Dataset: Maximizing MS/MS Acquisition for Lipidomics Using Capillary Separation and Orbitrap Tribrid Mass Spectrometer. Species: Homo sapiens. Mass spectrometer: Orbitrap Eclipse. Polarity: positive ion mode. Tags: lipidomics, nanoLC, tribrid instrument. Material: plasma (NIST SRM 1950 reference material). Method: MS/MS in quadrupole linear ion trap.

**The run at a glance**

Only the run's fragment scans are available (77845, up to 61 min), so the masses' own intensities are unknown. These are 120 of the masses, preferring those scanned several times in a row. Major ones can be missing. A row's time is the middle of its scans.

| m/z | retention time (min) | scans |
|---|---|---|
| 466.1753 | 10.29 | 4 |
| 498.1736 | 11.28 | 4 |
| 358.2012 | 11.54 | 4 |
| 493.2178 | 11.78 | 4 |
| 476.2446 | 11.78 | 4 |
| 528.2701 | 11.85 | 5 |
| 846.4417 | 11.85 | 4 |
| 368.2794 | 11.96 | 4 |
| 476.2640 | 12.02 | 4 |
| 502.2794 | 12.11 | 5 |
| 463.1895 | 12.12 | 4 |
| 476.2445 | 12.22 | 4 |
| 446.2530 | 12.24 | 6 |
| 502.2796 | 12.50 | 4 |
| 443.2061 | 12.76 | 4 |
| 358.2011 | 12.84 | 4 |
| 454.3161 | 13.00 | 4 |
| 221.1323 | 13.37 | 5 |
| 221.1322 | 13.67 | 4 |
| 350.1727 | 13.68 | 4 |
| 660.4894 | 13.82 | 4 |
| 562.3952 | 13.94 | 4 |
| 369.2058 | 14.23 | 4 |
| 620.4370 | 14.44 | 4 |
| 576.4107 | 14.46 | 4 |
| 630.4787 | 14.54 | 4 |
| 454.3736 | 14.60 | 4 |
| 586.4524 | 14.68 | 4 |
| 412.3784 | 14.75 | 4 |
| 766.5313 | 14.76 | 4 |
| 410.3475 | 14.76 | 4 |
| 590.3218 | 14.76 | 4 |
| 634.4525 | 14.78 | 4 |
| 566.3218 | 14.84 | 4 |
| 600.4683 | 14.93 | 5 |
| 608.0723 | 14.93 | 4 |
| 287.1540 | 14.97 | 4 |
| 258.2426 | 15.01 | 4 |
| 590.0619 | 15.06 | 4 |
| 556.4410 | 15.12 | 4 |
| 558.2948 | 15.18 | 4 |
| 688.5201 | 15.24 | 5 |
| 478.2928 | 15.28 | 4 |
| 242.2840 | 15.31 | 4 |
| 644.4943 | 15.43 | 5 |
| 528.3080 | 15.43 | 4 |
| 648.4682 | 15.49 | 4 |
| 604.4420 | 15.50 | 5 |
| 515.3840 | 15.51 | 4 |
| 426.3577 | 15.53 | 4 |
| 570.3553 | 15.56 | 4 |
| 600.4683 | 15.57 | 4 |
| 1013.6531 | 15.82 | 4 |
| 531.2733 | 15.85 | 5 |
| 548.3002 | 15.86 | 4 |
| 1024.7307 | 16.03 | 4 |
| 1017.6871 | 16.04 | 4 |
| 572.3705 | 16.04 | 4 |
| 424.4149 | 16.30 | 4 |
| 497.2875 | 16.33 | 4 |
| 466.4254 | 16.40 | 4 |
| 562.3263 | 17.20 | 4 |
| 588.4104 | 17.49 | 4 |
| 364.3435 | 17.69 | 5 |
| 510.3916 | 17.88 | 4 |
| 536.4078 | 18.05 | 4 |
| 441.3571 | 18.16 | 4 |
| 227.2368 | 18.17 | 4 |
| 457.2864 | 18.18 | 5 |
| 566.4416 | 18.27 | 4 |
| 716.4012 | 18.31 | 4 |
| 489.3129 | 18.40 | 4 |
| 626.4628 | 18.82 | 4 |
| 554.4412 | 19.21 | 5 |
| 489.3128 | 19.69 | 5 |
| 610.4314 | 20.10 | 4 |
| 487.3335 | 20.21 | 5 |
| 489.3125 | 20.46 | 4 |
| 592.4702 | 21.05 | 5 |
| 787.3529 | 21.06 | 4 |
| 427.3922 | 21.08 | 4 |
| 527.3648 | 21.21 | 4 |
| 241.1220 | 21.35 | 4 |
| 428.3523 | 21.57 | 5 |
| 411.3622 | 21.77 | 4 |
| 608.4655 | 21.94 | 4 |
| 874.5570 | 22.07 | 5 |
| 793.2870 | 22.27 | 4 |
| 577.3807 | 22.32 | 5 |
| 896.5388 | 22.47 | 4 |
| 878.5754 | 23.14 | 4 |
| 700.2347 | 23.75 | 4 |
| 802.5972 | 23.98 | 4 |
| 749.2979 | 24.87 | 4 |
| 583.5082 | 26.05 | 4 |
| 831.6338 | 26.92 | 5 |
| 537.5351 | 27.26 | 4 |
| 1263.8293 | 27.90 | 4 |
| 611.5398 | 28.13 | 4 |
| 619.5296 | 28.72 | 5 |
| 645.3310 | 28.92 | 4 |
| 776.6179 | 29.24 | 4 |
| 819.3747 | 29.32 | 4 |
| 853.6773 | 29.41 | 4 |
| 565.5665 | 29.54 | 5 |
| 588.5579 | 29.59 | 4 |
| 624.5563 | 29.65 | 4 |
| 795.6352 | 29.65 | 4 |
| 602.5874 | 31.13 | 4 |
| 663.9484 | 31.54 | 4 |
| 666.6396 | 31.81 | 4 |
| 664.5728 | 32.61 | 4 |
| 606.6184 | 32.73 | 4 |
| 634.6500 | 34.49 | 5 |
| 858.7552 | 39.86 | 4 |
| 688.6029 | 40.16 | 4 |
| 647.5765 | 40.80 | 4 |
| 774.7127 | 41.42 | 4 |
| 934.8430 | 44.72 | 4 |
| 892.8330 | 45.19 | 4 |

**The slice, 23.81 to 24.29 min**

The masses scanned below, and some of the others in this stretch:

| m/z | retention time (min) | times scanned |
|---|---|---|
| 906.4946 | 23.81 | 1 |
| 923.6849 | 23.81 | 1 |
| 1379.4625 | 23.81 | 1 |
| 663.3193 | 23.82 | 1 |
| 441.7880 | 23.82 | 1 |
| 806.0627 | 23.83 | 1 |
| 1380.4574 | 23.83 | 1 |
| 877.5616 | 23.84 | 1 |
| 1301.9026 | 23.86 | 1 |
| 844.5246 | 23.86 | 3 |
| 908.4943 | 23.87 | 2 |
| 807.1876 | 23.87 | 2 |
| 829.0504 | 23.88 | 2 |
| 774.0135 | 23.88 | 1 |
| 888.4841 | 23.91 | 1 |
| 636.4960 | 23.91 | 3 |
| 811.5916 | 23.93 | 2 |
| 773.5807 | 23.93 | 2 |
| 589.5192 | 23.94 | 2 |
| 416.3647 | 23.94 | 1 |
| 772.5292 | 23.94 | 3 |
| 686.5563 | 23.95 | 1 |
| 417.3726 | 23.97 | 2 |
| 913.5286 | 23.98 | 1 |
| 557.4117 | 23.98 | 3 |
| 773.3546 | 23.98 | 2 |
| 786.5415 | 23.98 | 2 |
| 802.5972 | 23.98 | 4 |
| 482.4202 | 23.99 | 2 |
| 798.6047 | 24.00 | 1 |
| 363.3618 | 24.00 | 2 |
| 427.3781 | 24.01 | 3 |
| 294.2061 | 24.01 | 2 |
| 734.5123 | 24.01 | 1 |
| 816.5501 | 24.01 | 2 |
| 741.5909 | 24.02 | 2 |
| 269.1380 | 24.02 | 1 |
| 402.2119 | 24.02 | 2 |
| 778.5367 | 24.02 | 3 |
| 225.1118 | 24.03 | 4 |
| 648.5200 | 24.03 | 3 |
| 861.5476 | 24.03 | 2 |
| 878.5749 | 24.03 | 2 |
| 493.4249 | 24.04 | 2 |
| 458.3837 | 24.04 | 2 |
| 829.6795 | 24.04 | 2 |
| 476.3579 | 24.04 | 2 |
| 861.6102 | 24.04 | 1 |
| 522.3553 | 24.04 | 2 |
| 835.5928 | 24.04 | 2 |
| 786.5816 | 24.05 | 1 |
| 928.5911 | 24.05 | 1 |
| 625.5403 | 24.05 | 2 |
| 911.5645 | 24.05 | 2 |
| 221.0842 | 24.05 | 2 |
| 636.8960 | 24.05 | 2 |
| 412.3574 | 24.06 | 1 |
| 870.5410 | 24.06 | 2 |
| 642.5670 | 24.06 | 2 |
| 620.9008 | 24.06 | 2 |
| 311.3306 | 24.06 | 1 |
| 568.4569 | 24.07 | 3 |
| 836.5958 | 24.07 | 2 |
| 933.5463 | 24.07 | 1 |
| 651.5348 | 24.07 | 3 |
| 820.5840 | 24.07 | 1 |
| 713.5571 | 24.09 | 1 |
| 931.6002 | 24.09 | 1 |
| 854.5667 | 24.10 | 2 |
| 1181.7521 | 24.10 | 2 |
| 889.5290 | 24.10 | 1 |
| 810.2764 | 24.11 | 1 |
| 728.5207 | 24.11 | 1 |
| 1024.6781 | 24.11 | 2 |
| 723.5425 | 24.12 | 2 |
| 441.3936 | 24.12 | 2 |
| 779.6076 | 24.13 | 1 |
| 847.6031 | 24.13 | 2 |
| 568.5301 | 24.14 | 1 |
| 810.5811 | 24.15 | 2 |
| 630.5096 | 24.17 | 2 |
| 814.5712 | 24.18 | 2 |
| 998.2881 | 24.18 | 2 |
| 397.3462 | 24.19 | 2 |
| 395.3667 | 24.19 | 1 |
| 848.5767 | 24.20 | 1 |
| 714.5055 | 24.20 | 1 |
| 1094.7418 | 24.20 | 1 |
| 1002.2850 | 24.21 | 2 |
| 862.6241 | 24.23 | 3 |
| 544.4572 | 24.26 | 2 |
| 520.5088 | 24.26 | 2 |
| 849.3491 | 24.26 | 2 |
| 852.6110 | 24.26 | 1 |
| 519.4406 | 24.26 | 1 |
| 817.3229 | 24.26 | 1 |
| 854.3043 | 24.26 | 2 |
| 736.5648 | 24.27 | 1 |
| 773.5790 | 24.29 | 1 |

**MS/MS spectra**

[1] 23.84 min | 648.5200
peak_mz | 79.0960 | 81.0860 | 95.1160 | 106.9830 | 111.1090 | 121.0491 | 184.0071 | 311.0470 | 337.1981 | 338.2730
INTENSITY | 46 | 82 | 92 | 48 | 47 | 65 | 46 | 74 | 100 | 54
Ion formula probably C39H70NO6+. Some main peaks are unassigned, so the spectrum may be mixed.

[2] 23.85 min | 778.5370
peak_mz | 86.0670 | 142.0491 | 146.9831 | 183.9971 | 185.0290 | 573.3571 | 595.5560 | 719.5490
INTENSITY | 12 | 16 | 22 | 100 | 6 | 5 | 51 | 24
Likely formula C42H78NO8P ([M+Na]+, ion C42H78NNaO8P+). Class: Glycerophospholipids. A better scan would help confirm this.
Annotated peaks:
  142.0491: C6H8NO3+
  146.9831: C4H4O4P+
  183.9971: CH8NNaO6P+

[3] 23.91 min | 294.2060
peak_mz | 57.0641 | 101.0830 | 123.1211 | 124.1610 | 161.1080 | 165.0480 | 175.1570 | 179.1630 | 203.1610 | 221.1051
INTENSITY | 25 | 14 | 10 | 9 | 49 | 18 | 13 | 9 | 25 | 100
Ion formula probably C17H28NO3+.

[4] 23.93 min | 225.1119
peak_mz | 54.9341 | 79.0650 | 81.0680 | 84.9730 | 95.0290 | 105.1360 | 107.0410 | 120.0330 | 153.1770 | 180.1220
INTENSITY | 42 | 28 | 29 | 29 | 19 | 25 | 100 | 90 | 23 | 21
Ion formula C12H17O4+; adduct and structure open. A better scan would help confirm this. Some main peaks are unassigned, so the spectrum may be mixed.

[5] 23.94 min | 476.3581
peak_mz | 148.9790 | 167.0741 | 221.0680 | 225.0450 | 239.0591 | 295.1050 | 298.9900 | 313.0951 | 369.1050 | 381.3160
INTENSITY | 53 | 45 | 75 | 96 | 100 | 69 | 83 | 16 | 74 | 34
Unassigned.

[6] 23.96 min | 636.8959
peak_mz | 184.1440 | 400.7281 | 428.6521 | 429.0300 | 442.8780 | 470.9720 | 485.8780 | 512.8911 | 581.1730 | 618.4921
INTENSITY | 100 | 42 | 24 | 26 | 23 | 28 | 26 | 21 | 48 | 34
Likely inorganic or metal-containing ion.

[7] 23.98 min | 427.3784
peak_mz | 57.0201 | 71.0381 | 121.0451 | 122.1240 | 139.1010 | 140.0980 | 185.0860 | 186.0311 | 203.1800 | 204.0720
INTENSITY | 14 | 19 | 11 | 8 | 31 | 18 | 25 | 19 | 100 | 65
Ion formula C26H51O4+; adduct and structure open. A better scan would help confirm this. Some main peaks are unassigned, so the spectrum may be mixed.

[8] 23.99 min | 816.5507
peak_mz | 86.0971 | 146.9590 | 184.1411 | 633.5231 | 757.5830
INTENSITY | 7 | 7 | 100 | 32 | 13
Ion formula probably C45H80NNaO8P+. Some main peaks are unassigned, so the spectrum may be mixed.

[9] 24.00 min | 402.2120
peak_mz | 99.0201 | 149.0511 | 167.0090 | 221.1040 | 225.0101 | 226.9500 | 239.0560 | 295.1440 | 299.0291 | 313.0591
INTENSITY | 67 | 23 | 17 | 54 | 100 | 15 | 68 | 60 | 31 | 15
Likely siloxane background ion. A better scan would help confirm this.

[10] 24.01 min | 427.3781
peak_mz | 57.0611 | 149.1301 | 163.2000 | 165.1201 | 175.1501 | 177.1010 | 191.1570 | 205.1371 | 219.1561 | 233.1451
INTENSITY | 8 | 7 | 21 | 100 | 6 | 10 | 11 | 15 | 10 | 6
Ion formula probably C26H51O4+. A better scan would help confirm this. Some main peaks are unassigned, so the spectrum may be mixed.

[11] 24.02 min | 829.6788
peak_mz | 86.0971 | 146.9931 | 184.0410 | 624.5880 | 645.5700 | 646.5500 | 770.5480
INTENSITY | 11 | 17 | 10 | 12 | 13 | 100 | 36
Ion formula probably C47H94N2O7P+.
Annotated peaks:
  86.0971: C5H12N+
  645.5700: C37H78N2O4P+
  646.5500: C37H77NO5P+

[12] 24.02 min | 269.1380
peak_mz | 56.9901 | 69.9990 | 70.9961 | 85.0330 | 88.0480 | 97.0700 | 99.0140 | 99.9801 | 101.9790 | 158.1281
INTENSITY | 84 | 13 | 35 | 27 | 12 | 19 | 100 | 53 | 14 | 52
Unknown.

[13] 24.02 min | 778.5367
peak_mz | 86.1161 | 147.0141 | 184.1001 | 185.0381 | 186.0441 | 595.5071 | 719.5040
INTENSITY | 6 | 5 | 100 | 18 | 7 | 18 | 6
Ion formula probably C44H77NO8P+. A better scan would help confirm this.
Annotated peaks:
  595.5071: C40H67O3+

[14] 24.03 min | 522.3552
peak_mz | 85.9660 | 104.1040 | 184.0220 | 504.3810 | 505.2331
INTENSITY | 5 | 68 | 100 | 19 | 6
Ion formula probably C26H53NO7P+. A better scan would help confirm this. Some main peaks are unassigned, so the spectrum may be mixed.

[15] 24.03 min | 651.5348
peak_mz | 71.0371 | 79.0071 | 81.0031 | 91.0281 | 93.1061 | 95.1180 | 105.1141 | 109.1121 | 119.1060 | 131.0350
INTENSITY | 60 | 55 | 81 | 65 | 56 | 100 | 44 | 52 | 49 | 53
Ion formula C43H71O4+; adduct and structure open. A better scan would help confirm this.

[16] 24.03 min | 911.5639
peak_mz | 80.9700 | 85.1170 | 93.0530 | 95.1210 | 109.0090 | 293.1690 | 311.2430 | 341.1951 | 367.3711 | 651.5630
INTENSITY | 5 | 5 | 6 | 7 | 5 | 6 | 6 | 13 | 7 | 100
Ion formula probably C49H84O13P+. A better scan would help confirm this.
Annotated peaks:
  341.1951: C18H29O6+

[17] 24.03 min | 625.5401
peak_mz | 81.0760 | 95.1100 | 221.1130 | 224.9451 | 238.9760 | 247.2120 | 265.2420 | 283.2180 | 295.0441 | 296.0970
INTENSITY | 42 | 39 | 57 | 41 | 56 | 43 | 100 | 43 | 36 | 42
Ion formula probably C38H73O6+. This ion alone may not settle the call. Some main peaks are unassigned, so the spectrum may be mixed.

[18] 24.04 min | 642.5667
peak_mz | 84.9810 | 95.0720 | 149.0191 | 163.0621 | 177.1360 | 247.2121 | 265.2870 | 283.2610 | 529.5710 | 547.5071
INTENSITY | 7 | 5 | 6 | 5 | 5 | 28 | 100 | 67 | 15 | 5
Ion formula probably C38H76NO6+.

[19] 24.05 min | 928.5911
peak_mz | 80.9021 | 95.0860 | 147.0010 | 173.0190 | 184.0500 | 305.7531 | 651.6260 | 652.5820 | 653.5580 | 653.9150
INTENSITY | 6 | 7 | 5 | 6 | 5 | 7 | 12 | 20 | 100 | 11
Ion formula probably C49H87NO13P+. This ion alone may not settle the call.
Annotated peaks:
  95.0860: C7H11+
  651.6260: C42H83O4+
  652.5820: C47H74N+

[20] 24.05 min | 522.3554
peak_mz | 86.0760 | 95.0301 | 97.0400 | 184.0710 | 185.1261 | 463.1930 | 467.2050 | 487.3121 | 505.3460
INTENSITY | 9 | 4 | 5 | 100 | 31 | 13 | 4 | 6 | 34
Ion formula probably C26H53NO7P+.

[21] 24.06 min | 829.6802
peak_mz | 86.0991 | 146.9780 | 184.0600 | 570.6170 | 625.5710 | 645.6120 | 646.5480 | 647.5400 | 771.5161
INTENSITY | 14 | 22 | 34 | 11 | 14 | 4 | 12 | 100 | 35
Ion formula probably C47H94N2O7P+. A better scan would help confirm this.

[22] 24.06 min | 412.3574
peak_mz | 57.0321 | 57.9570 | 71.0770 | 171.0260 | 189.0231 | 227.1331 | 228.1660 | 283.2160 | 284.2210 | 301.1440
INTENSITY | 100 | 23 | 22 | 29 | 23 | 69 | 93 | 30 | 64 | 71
Not annotated.

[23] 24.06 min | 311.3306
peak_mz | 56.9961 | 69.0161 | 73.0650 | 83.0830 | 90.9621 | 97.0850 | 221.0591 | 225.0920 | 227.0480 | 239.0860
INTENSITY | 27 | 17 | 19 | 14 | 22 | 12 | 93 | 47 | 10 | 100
No annotation.

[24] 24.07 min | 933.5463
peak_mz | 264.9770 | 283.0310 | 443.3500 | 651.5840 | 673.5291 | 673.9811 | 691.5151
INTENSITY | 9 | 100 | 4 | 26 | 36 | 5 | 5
Tentatively the lipid PI 40:6 (C49H83O13P, [M+Na]+). A better scan would help confirm this.
Annotated peaks:
  443.3500: C29H47O3+
  691.5151: C43H73NaO3P+

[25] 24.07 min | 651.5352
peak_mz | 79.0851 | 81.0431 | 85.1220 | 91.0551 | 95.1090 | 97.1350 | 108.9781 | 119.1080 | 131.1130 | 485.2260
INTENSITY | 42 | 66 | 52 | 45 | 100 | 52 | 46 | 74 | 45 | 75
Ion formula probably C43H71O4+. Some main peaks are unassigned, so the spectrum may be mixed.

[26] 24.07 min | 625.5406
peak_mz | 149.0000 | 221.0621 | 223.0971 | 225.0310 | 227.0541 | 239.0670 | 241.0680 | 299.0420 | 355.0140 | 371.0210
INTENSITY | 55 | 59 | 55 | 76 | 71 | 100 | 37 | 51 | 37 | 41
Ion formula probably C38H73O6+. This ion alone may not settle the call. Some main peaks are unassigned, so the spectrum may be mixed.

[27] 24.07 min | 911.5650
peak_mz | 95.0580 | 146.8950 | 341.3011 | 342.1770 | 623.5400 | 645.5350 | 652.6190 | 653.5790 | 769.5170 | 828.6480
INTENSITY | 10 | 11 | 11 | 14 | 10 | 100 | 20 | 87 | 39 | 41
Comes out with scan 24, and together they fit one molecule, C49H83O13P, as [M+Na]+ there and [M+H]+ here. That would make the ion C49H84O13P+.
Annotated peaks:
  623.5400: C42H71O3+
  645.5350: C41H74O3P+
  769.5170: C46H74O7P+

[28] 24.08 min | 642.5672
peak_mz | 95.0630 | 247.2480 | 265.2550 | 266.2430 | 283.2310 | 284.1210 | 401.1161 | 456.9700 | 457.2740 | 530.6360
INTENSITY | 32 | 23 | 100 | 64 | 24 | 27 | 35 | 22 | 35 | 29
Ion formula probably C38H76NO6+. A better scan would help confirm this. Some main peaks are unassigned, so the spectrum may be mixed.

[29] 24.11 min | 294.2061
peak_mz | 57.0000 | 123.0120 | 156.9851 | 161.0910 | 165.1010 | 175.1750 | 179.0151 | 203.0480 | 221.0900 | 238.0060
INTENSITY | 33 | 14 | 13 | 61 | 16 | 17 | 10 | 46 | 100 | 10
Ion formula C17H28NO3+; adduct and structure open. A better scan would help confirm this. Some main peaks are unassigned, so the spectrum may be mixed.

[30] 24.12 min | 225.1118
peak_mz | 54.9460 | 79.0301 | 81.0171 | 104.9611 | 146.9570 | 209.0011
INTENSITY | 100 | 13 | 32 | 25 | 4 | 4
Ion formula C12H17O4+; adduct and structure open. A better scan would help confirm this.

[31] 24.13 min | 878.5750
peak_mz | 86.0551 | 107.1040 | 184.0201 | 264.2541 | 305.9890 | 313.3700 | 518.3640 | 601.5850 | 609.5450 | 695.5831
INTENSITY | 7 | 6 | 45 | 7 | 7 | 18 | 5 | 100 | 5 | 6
Ion formula probably C45H85NO13P+. A better scan would help confirm this.

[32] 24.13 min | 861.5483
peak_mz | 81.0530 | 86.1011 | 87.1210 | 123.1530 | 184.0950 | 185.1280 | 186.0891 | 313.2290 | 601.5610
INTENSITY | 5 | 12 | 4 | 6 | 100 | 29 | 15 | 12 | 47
Ion formula probably C45H82O13P+. This ion alone may not settle the call. Some main peaks are unassigned, so the spectrum may be mixed.

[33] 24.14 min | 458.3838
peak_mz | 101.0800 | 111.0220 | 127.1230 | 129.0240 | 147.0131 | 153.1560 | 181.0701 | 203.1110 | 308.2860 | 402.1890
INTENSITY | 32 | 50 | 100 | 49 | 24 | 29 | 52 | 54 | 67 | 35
Not annotated.

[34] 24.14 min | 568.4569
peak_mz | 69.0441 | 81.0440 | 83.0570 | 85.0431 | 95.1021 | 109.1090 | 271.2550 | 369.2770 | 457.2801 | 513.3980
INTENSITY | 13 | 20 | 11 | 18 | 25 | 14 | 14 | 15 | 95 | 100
No annotation.

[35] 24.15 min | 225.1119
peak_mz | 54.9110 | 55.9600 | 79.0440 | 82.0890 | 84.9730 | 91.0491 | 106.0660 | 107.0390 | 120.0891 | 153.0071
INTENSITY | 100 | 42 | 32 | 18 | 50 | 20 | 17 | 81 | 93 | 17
Ion formula C12H17O4+; adduct and structure open. A better scan would help confirm this. Some main peaks are unassigned, so the spectrum may be mixed.

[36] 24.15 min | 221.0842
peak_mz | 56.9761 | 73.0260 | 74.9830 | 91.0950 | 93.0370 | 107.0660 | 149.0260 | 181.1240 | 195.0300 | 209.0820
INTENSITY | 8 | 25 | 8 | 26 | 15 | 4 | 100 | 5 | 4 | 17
Ion formula probably C9H17O4S+.
Annotated peaks:
  93.0370: C3H9OS+
  149.0260: C5H9O3S+

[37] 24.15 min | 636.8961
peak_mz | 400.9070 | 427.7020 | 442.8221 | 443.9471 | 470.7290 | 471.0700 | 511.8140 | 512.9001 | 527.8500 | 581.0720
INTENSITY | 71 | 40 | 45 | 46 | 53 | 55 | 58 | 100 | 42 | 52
Likely inorganic or metal-containing ion.

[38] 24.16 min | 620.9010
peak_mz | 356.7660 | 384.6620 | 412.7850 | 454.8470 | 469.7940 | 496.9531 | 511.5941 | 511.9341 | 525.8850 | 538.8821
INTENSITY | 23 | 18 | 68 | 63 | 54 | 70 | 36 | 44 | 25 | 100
Likely inorganic or metal-containing ion.

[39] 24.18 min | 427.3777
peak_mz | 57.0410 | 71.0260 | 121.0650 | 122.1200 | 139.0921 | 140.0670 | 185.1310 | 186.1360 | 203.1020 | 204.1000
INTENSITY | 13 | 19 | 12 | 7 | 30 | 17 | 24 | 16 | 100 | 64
Ion formula C26H51O4+; adduct and structure open. A better scan would help confirm this. Some main peaks are unassigned, so the spectrum may be mixed.

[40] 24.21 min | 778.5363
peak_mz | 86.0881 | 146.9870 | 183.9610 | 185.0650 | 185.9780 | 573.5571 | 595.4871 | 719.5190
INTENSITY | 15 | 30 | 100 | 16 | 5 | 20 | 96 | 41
Ion formula probably C42H78NNaO8P+. A better scan would help confirm this.

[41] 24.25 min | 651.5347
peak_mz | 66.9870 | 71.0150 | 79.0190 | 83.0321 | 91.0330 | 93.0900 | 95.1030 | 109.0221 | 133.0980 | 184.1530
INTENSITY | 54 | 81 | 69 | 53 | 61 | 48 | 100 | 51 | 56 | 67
Ion formula probably C43H71O4+. A better scan would help confirm this.

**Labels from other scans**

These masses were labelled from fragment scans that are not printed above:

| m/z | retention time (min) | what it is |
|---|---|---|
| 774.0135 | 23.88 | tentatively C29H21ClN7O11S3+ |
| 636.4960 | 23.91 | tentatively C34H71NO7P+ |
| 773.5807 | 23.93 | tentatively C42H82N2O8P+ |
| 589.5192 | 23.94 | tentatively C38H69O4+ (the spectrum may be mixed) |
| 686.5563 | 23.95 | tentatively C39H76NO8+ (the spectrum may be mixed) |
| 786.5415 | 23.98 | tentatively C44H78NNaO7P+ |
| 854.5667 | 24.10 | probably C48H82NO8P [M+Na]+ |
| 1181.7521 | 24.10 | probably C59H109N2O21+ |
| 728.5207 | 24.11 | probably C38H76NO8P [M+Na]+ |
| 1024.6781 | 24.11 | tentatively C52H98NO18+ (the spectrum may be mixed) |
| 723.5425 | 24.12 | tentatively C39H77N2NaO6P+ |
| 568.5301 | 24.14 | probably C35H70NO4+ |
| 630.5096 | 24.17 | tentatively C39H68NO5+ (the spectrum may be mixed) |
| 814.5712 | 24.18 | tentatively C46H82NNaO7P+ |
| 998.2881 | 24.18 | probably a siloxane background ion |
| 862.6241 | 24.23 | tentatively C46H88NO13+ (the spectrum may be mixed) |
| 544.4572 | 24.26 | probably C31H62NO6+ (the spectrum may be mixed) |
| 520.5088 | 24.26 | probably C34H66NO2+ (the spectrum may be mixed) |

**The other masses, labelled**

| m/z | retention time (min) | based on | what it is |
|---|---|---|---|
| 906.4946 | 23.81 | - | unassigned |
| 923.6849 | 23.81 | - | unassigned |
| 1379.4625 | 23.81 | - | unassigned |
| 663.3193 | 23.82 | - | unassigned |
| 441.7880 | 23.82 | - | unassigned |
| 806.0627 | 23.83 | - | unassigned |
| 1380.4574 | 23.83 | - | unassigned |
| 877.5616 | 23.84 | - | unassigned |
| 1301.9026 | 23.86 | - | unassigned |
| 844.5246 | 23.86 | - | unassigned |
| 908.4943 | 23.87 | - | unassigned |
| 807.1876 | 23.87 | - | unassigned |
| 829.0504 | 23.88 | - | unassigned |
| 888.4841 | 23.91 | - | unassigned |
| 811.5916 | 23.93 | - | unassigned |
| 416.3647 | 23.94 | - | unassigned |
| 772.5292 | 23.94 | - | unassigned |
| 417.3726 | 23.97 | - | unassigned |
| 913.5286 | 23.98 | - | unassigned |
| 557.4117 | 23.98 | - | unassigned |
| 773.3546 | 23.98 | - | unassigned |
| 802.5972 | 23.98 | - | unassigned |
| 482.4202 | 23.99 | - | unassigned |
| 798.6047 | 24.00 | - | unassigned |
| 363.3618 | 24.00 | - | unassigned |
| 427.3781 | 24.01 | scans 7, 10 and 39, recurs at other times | probably C26H51O4+ (the spectrum may be mixed) (perhaps background, or a peak's tail) |
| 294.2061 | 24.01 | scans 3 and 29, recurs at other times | tentatively C17H28NO3+ (perhaps background, or a peak's tail) |
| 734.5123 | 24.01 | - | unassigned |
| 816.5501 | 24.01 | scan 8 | tentatively C45H80NNaO8P+ (the spectrum may be mixed) |
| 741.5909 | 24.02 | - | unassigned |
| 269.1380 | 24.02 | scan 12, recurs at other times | unassigned (perhaps background, or a peak's tail) |
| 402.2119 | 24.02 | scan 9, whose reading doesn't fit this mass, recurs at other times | unassigned (perhaps background, or a peak's tail) |
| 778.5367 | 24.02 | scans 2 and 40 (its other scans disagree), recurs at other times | probably C42H78NO8P [M+Na]+ (perhaps background, or a peak's tail) |
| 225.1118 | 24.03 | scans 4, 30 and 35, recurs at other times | probably C12H17O4+ (the spectrum may be mixed) (perhaps background, or a peak's tail) |
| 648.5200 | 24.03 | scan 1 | tentatively C39H70NO6+ (the spectrum may be mixed) |
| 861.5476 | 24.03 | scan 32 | tentatively C45H82O13P+ (the spectrum may be mixed) |
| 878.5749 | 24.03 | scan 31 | tentatively C45H85NO13P+ |
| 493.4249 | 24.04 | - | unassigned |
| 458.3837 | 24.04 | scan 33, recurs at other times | unassigned (perhaps background, or a peak's tail) |
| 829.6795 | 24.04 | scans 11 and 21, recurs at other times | tentatively C47H94N2O7P+ (perhaps background, or a peak's tail) |
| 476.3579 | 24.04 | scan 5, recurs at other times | unassigned (perhaps background, or a peak's tail) |
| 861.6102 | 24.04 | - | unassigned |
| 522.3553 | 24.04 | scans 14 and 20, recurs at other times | tentatively C26H53NO7P+ (the spectrum may be mixed) (perhaps background, or a peak's tail) |
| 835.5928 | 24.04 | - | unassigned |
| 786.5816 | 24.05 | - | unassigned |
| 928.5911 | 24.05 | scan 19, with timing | probably [M+NH4]+ of the molecule that gives 933.5463 (tentatively PI 40:6) |
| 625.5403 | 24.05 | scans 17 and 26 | tentatively C38H73O6+ (the spectrum may be mixed) |
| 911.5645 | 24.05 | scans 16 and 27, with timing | probably [M+H]+ of the molecule that gives 933.5463 (tentatively PI 40:6) |
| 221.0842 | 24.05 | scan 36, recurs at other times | tentatively C9H17O4S+ (perhaps background, or a peak's tail) |
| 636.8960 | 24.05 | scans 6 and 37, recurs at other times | probably an inorganic or metal-containing ion (perhaps background, or a peak's tail) |
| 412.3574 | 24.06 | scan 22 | unassigned |
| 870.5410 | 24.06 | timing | probably [M+K]+ of the molecule that gives 854.5667 (C48H82NO8P) |
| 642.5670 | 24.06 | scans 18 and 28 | tentatively C38H76NO6+ |
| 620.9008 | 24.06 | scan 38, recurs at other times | probably an inorganic or metal-containing ion (perhaps background, or a peak's tail) |
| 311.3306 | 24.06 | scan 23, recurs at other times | unassigned (perhaps background, or a peak's tail) |
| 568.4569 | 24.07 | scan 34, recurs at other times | unassigned (perhaps background, or a peak's tail) |
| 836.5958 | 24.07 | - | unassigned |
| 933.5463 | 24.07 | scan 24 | tentatively PI 40:6, C49H83O13P [M+Na]+ |
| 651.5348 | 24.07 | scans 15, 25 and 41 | probably C43H71O4+ |
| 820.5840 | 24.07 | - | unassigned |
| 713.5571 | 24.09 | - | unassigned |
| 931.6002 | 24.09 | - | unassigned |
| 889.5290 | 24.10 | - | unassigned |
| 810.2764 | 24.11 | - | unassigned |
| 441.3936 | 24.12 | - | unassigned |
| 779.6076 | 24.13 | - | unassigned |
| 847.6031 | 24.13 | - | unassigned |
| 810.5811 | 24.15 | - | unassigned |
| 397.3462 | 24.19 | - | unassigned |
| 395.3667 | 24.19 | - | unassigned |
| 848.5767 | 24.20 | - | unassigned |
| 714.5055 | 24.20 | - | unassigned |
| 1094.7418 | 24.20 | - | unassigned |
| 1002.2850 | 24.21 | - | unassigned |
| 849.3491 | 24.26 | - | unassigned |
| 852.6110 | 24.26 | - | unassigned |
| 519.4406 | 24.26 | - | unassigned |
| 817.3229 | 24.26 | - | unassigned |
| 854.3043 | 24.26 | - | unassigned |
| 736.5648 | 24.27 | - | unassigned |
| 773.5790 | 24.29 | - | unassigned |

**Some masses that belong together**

- At 24.07 min, 3 masses probably come from one molecule, tentatively PI 40:6 (C49H83O13P): 933.5463 [M+Na]+, 911.5645 [M+H]+ and 928.5911 [M+NH4]+.
- At 24.10 min, 2 masses probably come from one molecule, C48H82NO8P: 854.5667 [M+Na]+ and 870.5410 [M+K]+.